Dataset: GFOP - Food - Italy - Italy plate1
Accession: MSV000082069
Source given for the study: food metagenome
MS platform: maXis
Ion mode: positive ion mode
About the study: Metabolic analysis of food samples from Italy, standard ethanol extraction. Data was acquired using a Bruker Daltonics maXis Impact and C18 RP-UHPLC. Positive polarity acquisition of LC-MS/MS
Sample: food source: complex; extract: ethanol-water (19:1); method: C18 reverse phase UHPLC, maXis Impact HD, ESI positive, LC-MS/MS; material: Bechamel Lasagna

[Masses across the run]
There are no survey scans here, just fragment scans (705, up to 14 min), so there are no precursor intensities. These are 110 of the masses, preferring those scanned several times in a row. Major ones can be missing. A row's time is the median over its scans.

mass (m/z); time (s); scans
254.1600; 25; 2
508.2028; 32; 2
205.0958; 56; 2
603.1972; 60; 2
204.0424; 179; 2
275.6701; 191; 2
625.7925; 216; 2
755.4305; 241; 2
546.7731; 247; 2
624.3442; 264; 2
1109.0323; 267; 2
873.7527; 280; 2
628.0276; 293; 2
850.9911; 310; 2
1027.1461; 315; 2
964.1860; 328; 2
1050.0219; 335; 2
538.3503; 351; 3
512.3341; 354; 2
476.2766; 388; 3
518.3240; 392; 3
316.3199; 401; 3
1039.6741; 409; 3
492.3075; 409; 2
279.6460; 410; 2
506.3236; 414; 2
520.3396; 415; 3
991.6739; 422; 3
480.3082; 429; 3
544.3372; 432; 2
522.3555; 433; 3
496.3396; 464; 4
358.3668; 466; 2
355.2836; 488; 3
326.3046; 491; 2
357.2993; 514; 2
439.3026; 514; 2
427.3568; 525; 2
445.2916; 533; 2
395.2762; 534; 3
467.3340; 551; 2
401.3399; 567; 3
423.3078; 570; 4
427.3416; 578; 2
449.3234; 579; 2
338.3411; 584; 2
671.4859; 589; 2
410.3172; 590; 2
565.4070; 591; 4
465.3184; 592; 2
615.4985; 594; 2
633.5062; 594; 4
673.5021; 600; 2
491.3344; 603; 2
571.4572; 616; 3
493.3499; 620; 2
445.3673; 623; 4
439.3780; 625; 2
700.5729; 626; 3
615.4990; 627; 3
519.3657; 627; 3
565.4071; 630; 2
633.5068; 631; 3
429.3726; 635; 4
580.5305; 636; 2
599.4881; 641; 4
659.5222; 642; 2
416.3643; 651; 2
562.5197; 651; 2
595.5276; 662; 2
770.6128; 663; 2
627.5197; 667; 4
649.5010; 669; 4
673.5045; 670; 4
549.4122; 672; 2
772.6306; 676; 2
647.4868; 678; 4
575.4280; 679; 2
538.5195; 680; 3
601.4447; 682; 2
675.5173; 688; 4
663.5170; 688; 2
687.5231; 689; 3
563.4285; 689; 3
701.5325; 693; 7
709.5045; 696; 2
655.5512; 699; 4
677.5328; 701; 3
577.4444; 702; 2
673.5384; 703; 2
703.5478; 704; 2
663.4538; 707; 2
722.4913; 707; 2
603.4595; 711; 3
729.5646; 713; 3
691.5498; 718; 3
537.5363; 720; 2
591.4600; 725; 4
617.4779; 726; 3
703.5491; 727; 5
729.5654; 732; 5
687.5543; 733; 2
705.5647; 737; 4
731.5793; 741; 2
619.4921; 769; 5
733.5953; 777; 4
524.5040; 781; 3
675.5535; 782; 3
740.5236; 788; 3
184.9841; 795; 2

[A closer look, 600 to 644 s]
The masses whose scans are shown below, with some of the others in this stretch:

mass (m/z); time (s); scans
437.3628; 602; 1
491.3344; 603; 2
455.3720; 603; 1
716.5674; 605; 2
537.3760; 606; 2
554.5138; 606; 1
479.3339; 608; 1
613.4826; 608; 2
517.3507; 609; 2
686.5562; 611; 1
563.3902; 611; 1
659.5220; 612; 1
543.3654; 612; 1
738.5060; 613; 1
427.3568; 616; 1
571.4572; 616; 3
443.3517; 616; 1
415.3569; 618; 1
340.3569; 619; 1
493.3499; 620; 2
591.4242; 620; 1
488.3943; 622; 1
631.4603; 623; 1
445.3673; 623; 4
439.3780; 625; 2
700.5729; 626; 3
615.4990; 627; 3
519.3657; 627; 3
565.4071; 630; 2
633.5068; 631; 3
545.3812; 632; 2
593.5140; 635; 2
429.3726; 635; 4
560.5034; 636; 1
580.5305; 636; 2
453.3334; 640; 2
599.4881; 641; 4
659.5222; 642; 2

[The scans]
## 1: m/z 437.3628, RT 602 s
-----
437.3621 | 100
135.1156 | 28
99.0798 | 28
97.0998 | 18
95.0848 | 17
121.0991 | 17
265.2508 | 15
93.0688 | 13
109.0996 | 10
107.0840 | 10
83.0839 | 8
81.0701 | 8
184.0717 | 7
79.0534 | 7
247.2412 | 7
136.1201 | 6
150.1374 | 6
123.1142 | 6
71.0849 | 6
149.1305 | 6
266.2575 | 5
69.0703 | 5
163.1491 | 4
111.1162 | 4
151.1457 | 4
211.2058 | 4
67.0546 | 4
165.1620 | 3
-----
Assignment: Best ion formula, uncertain: C27H49O4+.
Peak assignments: 67.0546 = C5H7+; 69.0703 = C5H9+; 71.0849 = C5H11+; 79.0534 = C6H7+; 81.0701 = C6H9+; 83.0839 = C6H11+; 93.0688 = C7H9+; 95.0848 = C7H11+; 97.0998 = C7H13+; 99.0798 = C6H11O+; 107.0840 = C8H11+; 109.0996 = C8H13+; 111.1162 = C8H15+; 121.0991 = C9H13+; 135.1156 = C10H15+; 149.1305 = C11H17+; 151.1457 = C11H19+; 165.1620 = C12H21+; 247.2412 = C18H31+ (C9H18O4 lost); 265.2508 = C18H33O+ (C9H16O3 lost); 437.3621 = C27H49O4+ precursor

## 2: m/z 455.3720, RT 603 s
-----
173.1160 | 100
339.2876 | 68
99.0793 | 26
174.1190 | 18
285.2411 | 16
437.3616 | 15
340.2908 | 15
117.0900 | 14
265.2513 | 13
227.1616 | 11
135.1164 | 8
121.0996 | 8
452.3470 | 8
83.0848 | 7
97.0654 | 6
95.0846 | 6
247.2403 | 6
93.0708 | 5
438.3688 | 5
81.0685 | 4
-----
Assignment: Best ion formula, uncertain: C27H51O5+.
Peak assignments: 81.0685 = C6H9+; 83.0848 = C6H11+; 95.0846 = C7H11+; 99.0793 = C6H11O+; 117.0900 = C6H13O2+; 121.0996 = C9H13+; 135.1164 = C10H15+; 173.1160 = C9H17O3+; 227.1616 = C13H23O3+; 247.2403 = C18H31+; 265.2513 = C18H33O+ (C9H18O4 lost); 285.2411 = C17H33O3+ (C10H18O2 lost); 339.2876 = C21H39O3+ (C6H12O2 lost); 437.3616 = C27H49O4+ (H2O lost)

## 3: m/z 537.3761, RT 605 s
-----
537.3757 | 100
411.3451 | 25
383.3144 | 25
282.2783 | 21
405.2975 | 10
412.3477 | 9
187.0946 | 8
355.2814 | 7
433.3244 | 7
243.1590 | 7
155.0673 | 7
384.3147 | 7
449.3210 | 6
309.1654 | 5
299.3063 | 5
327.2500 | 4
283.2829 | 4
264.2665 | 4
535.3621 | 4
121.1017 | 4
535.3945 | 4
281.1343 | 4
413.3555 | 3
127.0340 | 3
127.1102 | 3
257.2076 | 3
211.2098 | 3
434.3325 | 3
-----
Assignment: Best ion formula, uncertain: C29H54NaO7+.
Peak assignments: 127.1102 = C8H15O+; 155.0673 = C6H12NaO3+; 187.0946 = C9H15O4+; 243.1590 = C13H23O4+; 257.2076 = C15H29O3+; 309.1654 = C15H26NaO5+; 383.3144 = C23H43O4+ (C6H11NaO3 lost); 405.2975 = C23H42NaO4+ (C6H12O3 lost); 411.3451 = C25H47O4+ (C4H7NaO3 lost); 537.3757 = C29H54NaO7+ precursor

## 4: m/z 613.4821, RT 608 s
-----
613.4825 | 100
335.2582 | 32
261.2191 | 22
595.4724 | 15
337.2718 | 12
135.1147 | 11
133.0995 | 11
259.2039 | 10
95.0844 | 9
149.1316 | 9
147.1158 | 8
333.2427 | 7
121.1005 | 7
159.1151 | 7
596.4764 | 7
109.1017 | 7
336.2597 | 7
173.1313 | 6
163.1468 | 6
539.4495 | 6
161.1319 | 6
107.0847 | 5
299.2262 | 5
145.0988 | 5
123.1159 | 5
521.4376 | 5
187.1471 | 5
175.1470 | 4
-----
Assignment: Composition C39H65O5+; not identified further. Estimated probability 1.00.
Peak assignments: 95.0844 = C7H11+; 107.0847 = C8H11+; 121.1005 = C9H13+; 123.1159 = C9H15+; 133.0995 = C10H13+; 135.1147 = C10H15+; 145.0988 = C11H13+; 147.1158 = C11H15+; 149.1316 = C11H17+; 159.1151 = C12H15+; 161.1319 = C12H17+; 163.1468 = C12H19+; 173.1313 = C13H17+; 175.1470 = C13H19+; 187.1471 = C14H19+; 259.2039 = C18H27O+; 261.2191 = C18H29O+; 337.2718 = C21H37O3+; 613.4825 = C39H65O5+ precursor

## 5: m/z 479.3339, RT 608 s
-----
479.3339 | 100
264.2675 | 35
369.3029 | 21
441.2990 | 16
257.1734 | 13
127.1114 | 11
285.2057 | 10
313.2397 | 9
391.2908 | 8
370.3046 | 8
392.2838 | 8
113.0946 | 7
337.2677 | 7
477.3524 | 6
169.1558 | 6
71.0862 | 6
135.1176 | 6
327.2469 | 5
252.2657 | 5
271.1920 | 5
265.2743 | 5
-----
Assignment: By mass alone: 127.1114 C8H15O+, 71.0862 C5H11+.

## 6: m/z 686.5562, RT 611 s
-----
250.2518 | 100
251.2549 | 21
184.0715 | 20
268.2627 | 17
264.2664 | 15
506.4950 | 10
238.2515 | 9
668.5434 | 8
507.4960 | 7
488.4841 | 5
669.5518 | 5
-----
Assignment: A weak lead: HexCer 33:1;O2, C39H75NO8, [M+H]+. Estimated probability 0.56.
Peak assignments: 238.2515 = C16H32N+; 250.2518 = C17H32N+; 264.2664 = C18H34N+; 268.2627 = C17H34NO+; 668.5434 = C39H74NO7+ (H2O lost)

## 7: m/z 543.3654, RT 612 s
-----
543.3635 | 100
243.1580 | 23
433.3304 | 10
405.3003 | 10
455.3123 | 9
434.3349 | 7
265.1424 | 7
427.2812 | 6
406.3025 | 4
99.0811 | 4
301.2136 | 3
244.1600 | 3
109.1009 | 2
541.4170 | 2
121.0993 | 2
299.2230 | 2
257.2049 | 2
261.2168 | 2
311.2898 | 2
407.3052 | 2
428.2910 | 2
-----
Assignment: Best ion formula, uncertain: C31H52NaO6+.
Peak assignments: 109.1009 = C8H13+; 121.0993 = C9H13+; 243.1580 = C13H23O4+; 261.2168 = C16H30NaO+; 265.1424 = C15H21O4+; 311.2898 = C20H39O2+; 427.2812 = C25H40NaO4+ (C6H12O2 lost); 433.3304 = C27H45O4+ (C4H7NaO2 lost); 543.3635 = C31H52NaO6+ precursor

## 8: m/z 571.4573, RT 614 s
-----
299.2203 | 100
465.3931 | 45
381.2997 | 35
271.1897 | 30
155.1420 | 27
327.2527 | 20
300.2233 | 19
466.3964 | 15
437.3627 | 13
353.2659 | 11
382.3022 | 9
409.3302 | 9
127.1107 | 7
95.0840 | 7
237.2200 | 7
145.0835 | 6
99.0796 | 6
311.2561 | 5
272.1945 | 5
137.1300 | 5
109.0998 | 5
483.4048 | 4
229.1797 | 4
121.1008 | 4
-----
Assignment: Best ion formula, uncertain: C33H63O7+.
Peak assignments: 95.0840 = C7H11+; 99.0796 = C6H11O+; 109.0998 = C8H13+; 121.1008 = C9H13+; 127.1107 = C8H15O+; 145.0835 = C7H13O3+; 155.1420 = C10H19O+; 229.1797 = C13H25O3+; 237.2200 = C16H29O+; 271.1897 = C15H27O4+; 299.2203 = C17H31O4+; 311.2561 = C19H35O3+; 327.2527 = C19H35O4+; 353.2659 = C21H37O4+; 381.2997 = C23H41O4+ (C10H22O3 lost); 409.3302 = C25H45O4+ (C8H18O3 lost); 465.3931 = C29H53O4+ (C4H10O3 lost)

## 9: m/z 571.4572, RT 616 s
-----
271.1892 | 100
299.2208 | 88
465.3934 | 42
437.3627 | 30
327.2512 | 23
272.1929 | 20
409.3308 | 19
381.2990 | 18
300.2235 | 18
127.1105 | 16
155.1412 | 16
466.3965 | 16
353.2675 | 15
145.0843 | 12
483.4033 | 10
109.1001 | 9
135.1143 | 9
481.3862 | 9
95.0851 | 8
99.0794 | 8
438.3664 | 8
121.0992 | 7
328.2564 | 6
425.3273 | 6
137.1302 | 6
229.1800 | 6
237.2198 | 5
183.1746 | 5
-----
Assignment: Best ion formula, uncertain: C33H63O7+.
Peak assignments: 95.0851 = C7H11+; 99.0794 = C6H11O+; 109.1001 = C8H13+; 121.0992 = C9H13+; 127.1105 = C8H15O+; 137.1302 = C10H17+; 145.0843 = C7H13O3+; 155.1412 = C10H19O+; 237.2198 = C16H29O+; 271.1892 = C15H27O4+; 299.2208 = C17H31O4+; 327.2512 = C19H35O4+; 353.2675 = C21H37O4+; 381.2990 = C23H41O4+ (C10H22O3 lost); 409.3308 = C25H45O4+ (C8H18O3 lost); 465.3934 = C29H53O4+ (C4H10O3 lost); 481.3862 = C29H53O5+ (C4H10O2 lost); 483.4033 = C29H55O5+ (C4H8O2 lost)

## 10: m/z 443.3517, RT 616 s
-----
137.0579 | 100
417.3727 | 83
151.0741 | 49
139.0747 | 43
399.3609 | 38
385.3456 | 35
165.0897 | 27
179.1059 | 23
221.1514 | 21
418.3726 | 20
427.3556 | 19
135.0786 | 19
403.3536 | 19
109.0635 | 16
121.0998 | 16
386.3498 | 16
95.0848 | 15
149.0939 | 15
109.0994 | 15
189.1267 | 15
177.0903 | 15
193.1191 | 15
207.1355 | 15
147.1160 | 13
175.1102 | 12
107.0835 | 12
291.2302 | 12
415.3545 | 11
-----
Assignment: Best ion formula, uncertain: C29H47O3+. Estimated probability 0.79.
Peak assignments: 95.0848 = C7H11+; 107.0835 = C8H11+; 109.0635 = C7H9O+; 109.0994 = C8H13+; 121.0998 = C9H13+; 135.0786 = C9H11O+; 137.0579 = C8H9O2+; 139.0747 = C8H11O2+; 147.1160 = C11H15+; 149.0939 = C10H13O+; 151.0741 = C9H11O2+; 165.0897 = C10H13O2+; 175.1102 = C12H15O+; 177.0903 = C11H13O2+; 179.1059 = C11H15O2+; 189.1267 = C13H17O+; 207.1355 = C13H19O2+; 221.1514 = C14H21O2+; 291.2302 = C19H31O2+ (C10H16O lost); 385.3456 = C27H45O+ (C2H2O2 lost); 399.3609 = C28H47O+ (CO2 lost); 415.3545 = C28H47O2+ (CO lost)

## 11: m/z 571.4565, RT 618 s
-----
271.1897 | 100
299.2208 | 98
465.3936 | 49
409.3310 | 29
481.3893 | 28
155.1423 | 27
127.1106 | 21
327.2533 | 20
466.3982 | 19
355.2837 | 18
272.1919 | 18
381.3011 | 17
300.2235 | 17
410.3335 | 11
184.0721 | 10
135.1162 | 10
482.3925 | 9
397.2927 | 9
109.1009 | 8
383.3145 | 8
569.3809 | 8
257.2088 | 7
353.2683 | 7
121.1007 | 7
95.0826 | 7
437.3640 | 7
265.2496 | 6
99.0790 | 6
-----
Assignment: Best ion formula, uncertain: C33H63O7+.
Peak assignments: 99.0790 = C6H11O+; 109.1009 = C8H13+; 121.1007 = C9H13+; 127.1106 = C8H15O+; 135.1162 = C10H15+; 155.1423 = C10H19O+; 257.2088 = C15H29O3+; 265.2496 = C18H33O+; 271.1897 = C15H27O4+; 299.2208 = C17H31O4+; 353.2683 = C21H37O4+; 355.2837 = C21H39O4+; 383.3145 = C23H43O4+ (C10H20O3 lost); 397.2927 = C23H41O5+ (C10H22O2 lost); 409.3310 = C25H45O4+ (C8H18O3 lost); 465.3936 = C29H53O4+ (C4H10O3 lost)

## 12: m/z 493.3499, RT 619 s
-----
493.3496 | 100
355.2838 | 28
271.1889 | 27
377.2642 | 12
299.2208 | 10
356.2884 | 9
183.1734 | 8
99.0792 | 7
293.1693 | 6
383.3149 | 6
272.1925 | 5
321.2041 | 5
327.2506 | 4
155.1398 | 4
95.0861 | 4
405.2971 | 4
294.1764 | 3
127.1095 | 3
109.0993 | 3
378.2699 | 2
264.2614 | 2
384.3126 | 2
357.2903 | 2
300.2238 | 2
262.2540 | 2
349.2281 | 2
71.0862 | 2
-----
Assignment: Likely formula C27H50O6 ([M+Na]+, ion C27H50NaO6+). Estimated probability 0.92. Likely class: Glycerolipids. This scan alone may not settle the call.
Peak assignments: 71.0862 = C5H11+; 95.0861 = C7H11+; 99.0792 = C6H11O+; 109.0993 = C8H13+; 127.1095 = C8H15O+; 183.1734 = C12H23O+; 271.1889 = C15H27O4+; 293.1693 = C15H26NaO4+; 299.2208 = C17H31O4+ (C10H19NaO2 lost); 355.2838 = C21H39O4+ (C6H11NaO2 lost); 377.2642 = C21H38NaO4+ (C6H12O2 lost); 383.3149 = C23H43O4+ (C4H7NaO2 lost); 493.3496 = C27H50NaO6+ precursor

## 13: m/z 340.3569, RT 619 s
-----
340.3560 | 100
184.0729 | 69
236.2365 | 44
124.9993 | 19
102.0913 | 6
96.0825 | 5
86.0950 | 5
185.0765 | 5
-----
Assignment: Ranked ion formulas (unconfirmed): C22H46NO+, score 0.49. By mass alone: 102.0913 C5H12NO+, 86.0950 C5H12N+.

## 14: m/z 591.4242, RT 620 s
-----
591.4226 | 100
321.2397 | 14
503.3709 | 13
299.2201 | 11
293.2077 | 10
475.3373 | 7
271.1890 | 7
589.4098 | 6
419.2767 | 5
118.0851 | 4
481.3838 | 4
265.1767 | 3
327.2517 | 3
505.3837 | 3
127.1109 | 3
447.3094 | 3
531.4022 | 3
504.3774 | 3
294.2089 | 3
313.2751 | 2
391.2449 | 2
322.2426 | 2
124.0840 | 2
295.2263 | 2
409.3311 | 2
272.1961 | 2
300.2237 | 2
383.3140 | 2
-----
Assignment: Likely formula C33H60O7 ([M+Na]+, ion C33H60NaO7+). Estimated probability 0.72.
Peak assignments: 127.1109 = C8H15O+; 271.1890 = C15H27O4+; 295.2263 = C18H31O3+; 299.2201 = C17H31O4+; 327.2517 = C19H35O4+; 383.3140 = C23H43O4+; 391.2449 = C21H36NaO5+; 409.3311 = C25H45O4+ (C8H15NaO3 lost); 419.2767 = C23H40NaO5+ (C10H20O2 lost); 475.3373 = C27H48NaO5+ (C6H12O2 lost); 503.3709 = C31H51O5+; 531.4022 = C33H55O5+; 591.4226 = C33H60NaO7+ precursor

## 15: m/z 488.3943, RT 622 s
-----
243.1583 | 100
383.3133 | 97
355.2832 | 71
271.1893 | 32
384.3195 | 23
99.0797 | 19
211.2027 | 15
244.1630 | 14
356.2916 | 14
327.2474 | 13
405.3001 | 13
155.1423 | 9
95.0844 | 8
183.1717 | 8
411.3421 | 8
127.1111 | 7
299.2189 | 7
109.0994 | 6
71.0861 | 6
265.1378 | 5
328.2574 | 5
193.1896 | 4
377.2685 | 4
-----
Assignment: Comes out with scan 12, and together they fit one molecule, C27H50O6, as [M+Na]+ there and [M+NH4]+ here. The ion is then C27H54NO6+.
Peak assignments: 71.0861 = C5H11+; 95.0844 = C7H11+; 99.0797 = C6H11O+; 109.0994 = C8H13+; 127.1111 = C8H15O+; 155.1423 = C10H19O+; 183.1717 = C12H23O+; 211.2027 = C14H27O+; 243.1583 = C13H23O4+; 271.1893 = C15H27O4+; 299.2189 = C17H31O4+ (C10H23NO2 lost); 355.2832 = C21H39O4+ (C6H15NO2 lost); 356.2916 = C24H38NO+; 383.3133 = C23H43O4+ (C4H11NO2 lost); 411.3421 = C25H47O4+ (C2H7NO2 lost)

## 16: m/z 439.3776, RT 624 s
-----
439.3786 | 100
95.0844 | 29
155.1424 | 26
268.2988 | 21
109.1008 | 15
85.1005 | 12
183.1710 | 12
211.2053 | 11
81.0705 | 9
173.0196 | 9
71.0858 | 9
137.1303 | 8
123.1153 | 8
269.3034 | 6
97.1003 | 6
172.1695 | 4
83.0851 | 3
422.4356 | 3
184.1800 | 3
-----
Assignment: Composition C27H51O4+; not identified further. Estimated probability 0.99. Likely class: Glycerolipids.
Peak assignments: 71.0858 = C5H11+; 81.0705 = C6H9+; 83.0851 = C6H11+; 85.1005 = C6H13+; 95.0844 = C7H11+; 97.1003 = C7H13+; 109.1008 = C8H13+; 123.1153 = C9H15+; 137.1303 = C10H17+; 155.1424 = C10H19O+; 211.2053 = C14H27O+; 439.3786 = C27H51O4+ precursor

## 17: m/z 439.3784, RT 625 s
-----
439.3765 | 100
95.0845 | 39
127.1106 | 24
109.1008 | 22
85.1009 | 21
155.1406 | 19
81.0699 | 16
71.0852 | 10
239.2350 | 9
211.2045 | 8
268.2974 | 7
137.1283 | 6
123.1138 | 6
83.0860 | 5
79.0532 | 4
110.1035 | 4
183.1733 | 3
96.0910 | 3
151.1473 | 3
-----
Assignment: Composition C27H51O4+; not identified further. Estimated probability 0.99. Likely class: Glycerolipids.
Peak assignments: 71.0852 = C5H11+; 79.0532 = C6H7+; 81.0699 = C6H9+; 83.0860 = C6H11+; 85.1009 = C6H13+; 95.0845 = C7H11+; 109.1008 = C8H13+; 127.1106 = C8H15O+; 151.1473 = C11H19+; 155.1406 = C10H19O+; 183.1733 = C12H23O+; 211.2045 = C14H27O+; 239.2350 = C16H31O+; 439.3765 = C27H51O4+ precursor

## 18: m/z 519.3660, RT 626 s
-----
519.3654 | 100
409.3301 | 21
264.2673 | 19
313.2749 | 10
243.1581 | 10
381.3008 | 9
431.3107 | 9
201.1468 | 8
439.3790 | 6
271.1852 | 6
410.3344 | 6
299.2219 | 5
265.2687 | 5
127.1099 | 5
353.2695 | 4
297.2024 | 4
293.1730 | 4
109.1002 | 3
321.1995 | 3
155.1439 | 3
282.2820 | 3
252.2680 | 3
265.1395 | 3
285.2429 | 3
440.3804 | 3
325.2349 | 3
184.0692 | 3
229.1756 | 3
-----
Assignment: Likely formula C29H52O6 ([M+Na]+, ion C29H52NaO6+). Estimated probability 0.83. Likely class: Glycerolipids.
Peak assignments: 109.1002 = C8H13+; 127.1099 = C8H15O+; 201.1468 = C11H21O3+; 243.1581 = C13H23O4+; 271.1852 = C13H28NaO4+; 293.1730 = C17H25O4+; 321.1995 = C17H30NaO4+ (C12H22O2 lost); 409.3301 = C25H45O4+ (C4H7NaO2 lost); 519.3654 = C29H52NaO6+ precursor

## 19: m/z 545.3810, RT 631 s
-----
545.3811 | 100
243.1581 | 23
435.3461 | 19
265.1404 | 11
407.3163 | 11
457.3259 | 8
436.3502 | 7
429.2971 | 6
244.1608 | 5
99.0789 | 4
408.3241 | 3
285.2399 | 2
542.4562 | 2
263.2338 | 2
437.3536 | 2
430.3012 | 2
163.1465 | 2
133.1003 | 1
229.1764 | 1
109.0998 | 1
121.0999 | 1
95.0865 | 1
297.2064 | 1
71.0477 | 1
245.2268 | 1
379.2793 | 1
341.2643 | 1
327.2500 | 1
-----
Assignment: By mass alone: 163.1465 C12H19+, 133.1003 C10H13+, 121.0999 C9H13+.

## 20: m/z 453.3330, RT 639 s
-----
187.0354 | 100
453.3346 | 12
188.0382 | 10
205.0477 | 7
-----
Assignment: Best ion formula, uncertain: C28H46NaO3+. Estimated probability 0.58.
Peak assignments: 187.0354 = C9H8NaO3+; 453.3346 = C28H46NaO3+ precursor
Structure candidates for C28H46O3 [M+Na]+, most likely first: 11% Cc1c(O)cc2c(c1C=O)OC(C)(CCCC(C)CCCC(C)CCCC(C)C)CC2; 10% Cc1cc(O)c(C=O)c2c1OC(C)(CCCC(C)CCCC(C)CCCC(C)C)CC2; 6% CC(=O)c1c(O)ccc2c1OC(C)(CCCC(C)CCCC(C)CCCC(C)C)CC2; 4% CC(=O)c1cc2c(cc1O)OC(C)(CCCC(C)CCCC(C)CCCC(C)C)CC2; 69% none of these

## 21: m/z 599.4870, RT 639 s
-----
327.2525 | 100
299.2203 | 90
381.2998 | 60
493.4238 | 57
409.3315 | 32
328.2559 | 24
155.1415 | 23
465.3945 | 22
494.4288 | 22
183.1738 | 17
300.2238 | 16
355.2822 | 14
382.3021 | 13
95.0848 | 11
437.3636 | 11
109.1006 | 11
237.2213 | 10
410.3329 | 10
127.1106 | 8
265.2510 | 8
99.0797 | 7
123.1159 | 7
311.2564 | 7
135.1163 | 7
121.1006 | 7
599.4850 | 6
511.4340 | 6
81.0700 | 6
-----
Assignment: Best ion formula, uncertain: C35H67O7+. Estimated probability 0.54.
Peak assignments: 81.0700 = C6H9+; 95.0848 = C7H11+; 99.0797 = C6H11O+; 109.1006 = C8H13+; 121.1006 = C9H13+; 123.1159 = C9H15+; 127.1106 = C8H15O+; 135.1163 = C10H15+; 155.1415 = C10H19O+; 183.1738 = C12H23O+; 237.2213 = C16H29O+; 265.2510 = C18H33O+; 299.2203 = C17H31O4+; 311.2564 = C19H35O3+; 327.2525 = C19H35O4+; 355.2822 = C21H39O4+; 381.2998 = C23H41O4+; 493.4238 = C31H57O4+ (C4H10O3 lost); 511.4340 = C31H59O5+ (C4H8O2 lost); 599.4850 = C35H67O7+ precursor

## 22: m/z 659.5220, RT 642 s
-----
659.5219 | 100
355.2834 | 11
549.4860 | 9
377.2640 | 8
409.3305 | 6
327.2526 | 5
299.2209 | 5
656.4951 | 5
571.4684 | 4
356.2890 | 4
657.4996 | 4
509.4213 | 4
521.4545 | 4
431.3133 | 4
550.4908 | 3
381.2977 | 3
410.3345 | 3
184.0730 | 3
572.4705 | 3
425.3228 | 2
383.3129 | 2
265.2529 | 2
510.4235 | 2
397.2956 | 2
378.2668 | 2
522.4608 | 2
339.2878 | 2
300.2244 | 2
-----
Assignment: Best ion formula, uncertain: C39H72NaO6+.
Peak assignments: 299.2209 = C17H31O4+; 327.2526 = C19H35O4+; 339.2878 = C21H39O3+; 355.2834 = C21H39O4+; 381.2977 = C23H41O4+; 409.3305 = C25H45O4+; 521.4545 = C33H61O4+ (C6H11NaO2 lost); 549.4860 = C35H65O4+ (C4H7NaO2 lost); 659.5219 = C39H72NaO6+ precursor

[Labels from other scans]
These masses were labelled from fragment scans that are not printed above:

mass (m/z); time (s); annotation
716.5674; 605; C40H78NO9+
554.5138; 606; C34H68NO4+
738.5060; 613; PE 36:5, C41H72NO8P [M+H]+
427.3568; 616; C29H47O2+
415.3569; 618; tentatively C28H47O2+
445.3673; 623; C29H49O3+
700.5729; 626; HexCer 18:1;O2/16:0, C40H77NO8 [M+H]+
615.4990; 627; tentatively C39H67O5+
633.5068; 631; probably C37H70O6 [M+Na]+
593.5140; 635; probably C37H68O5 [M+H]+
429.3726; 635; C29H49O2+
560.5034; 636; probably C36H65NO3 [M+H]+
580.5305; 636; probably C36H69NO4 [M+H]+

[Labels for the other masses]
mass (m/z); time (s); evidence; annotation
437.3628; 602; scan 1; tentatively C27H49O4+
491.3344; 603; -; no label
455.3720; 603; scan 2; tentatively C27H51O5+
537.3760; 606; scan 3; tentatively C29H54NaO7+
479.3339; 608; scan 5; no label
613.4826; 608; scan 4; C39H65O5+
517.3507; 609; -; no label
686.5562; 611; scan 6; tentatively HexCer 33:1;O2, C39H75NO8 [M+H]+
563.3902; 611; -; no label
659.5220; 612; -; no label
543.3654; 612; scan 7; tentatively C31H52NaO6+
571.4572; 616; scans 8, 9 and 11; tentatively C33H63O7+
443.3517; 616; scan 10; tentatively C29H47O3+
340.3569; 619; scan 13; no label
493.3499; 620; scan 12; probably C27H50O6 [M+Na]+
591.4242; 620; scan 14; probably C33H60O7 [M+Na]+
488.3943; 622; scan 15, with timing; probably [M+NH4]+ of the molecule that gives 493.3499 (C27H50O6)
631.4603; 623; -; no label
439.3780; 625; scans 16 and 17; C27H51O4+
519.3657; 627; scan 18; probably C29H52O6 [M+Na]+
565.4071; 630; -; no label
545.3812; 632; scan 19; no label
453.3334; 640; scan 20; tentatively C28H46NaO3+
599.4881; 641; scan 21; tentatively C35H67O7+
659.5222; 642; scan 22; tentatively C39H72NaO6+

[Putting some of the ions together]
- At 620 s, 2 masses probably come from one molecule, C27H50O6: 493.3499 [M+Na]+ and 488.3943 [M+NH4]+.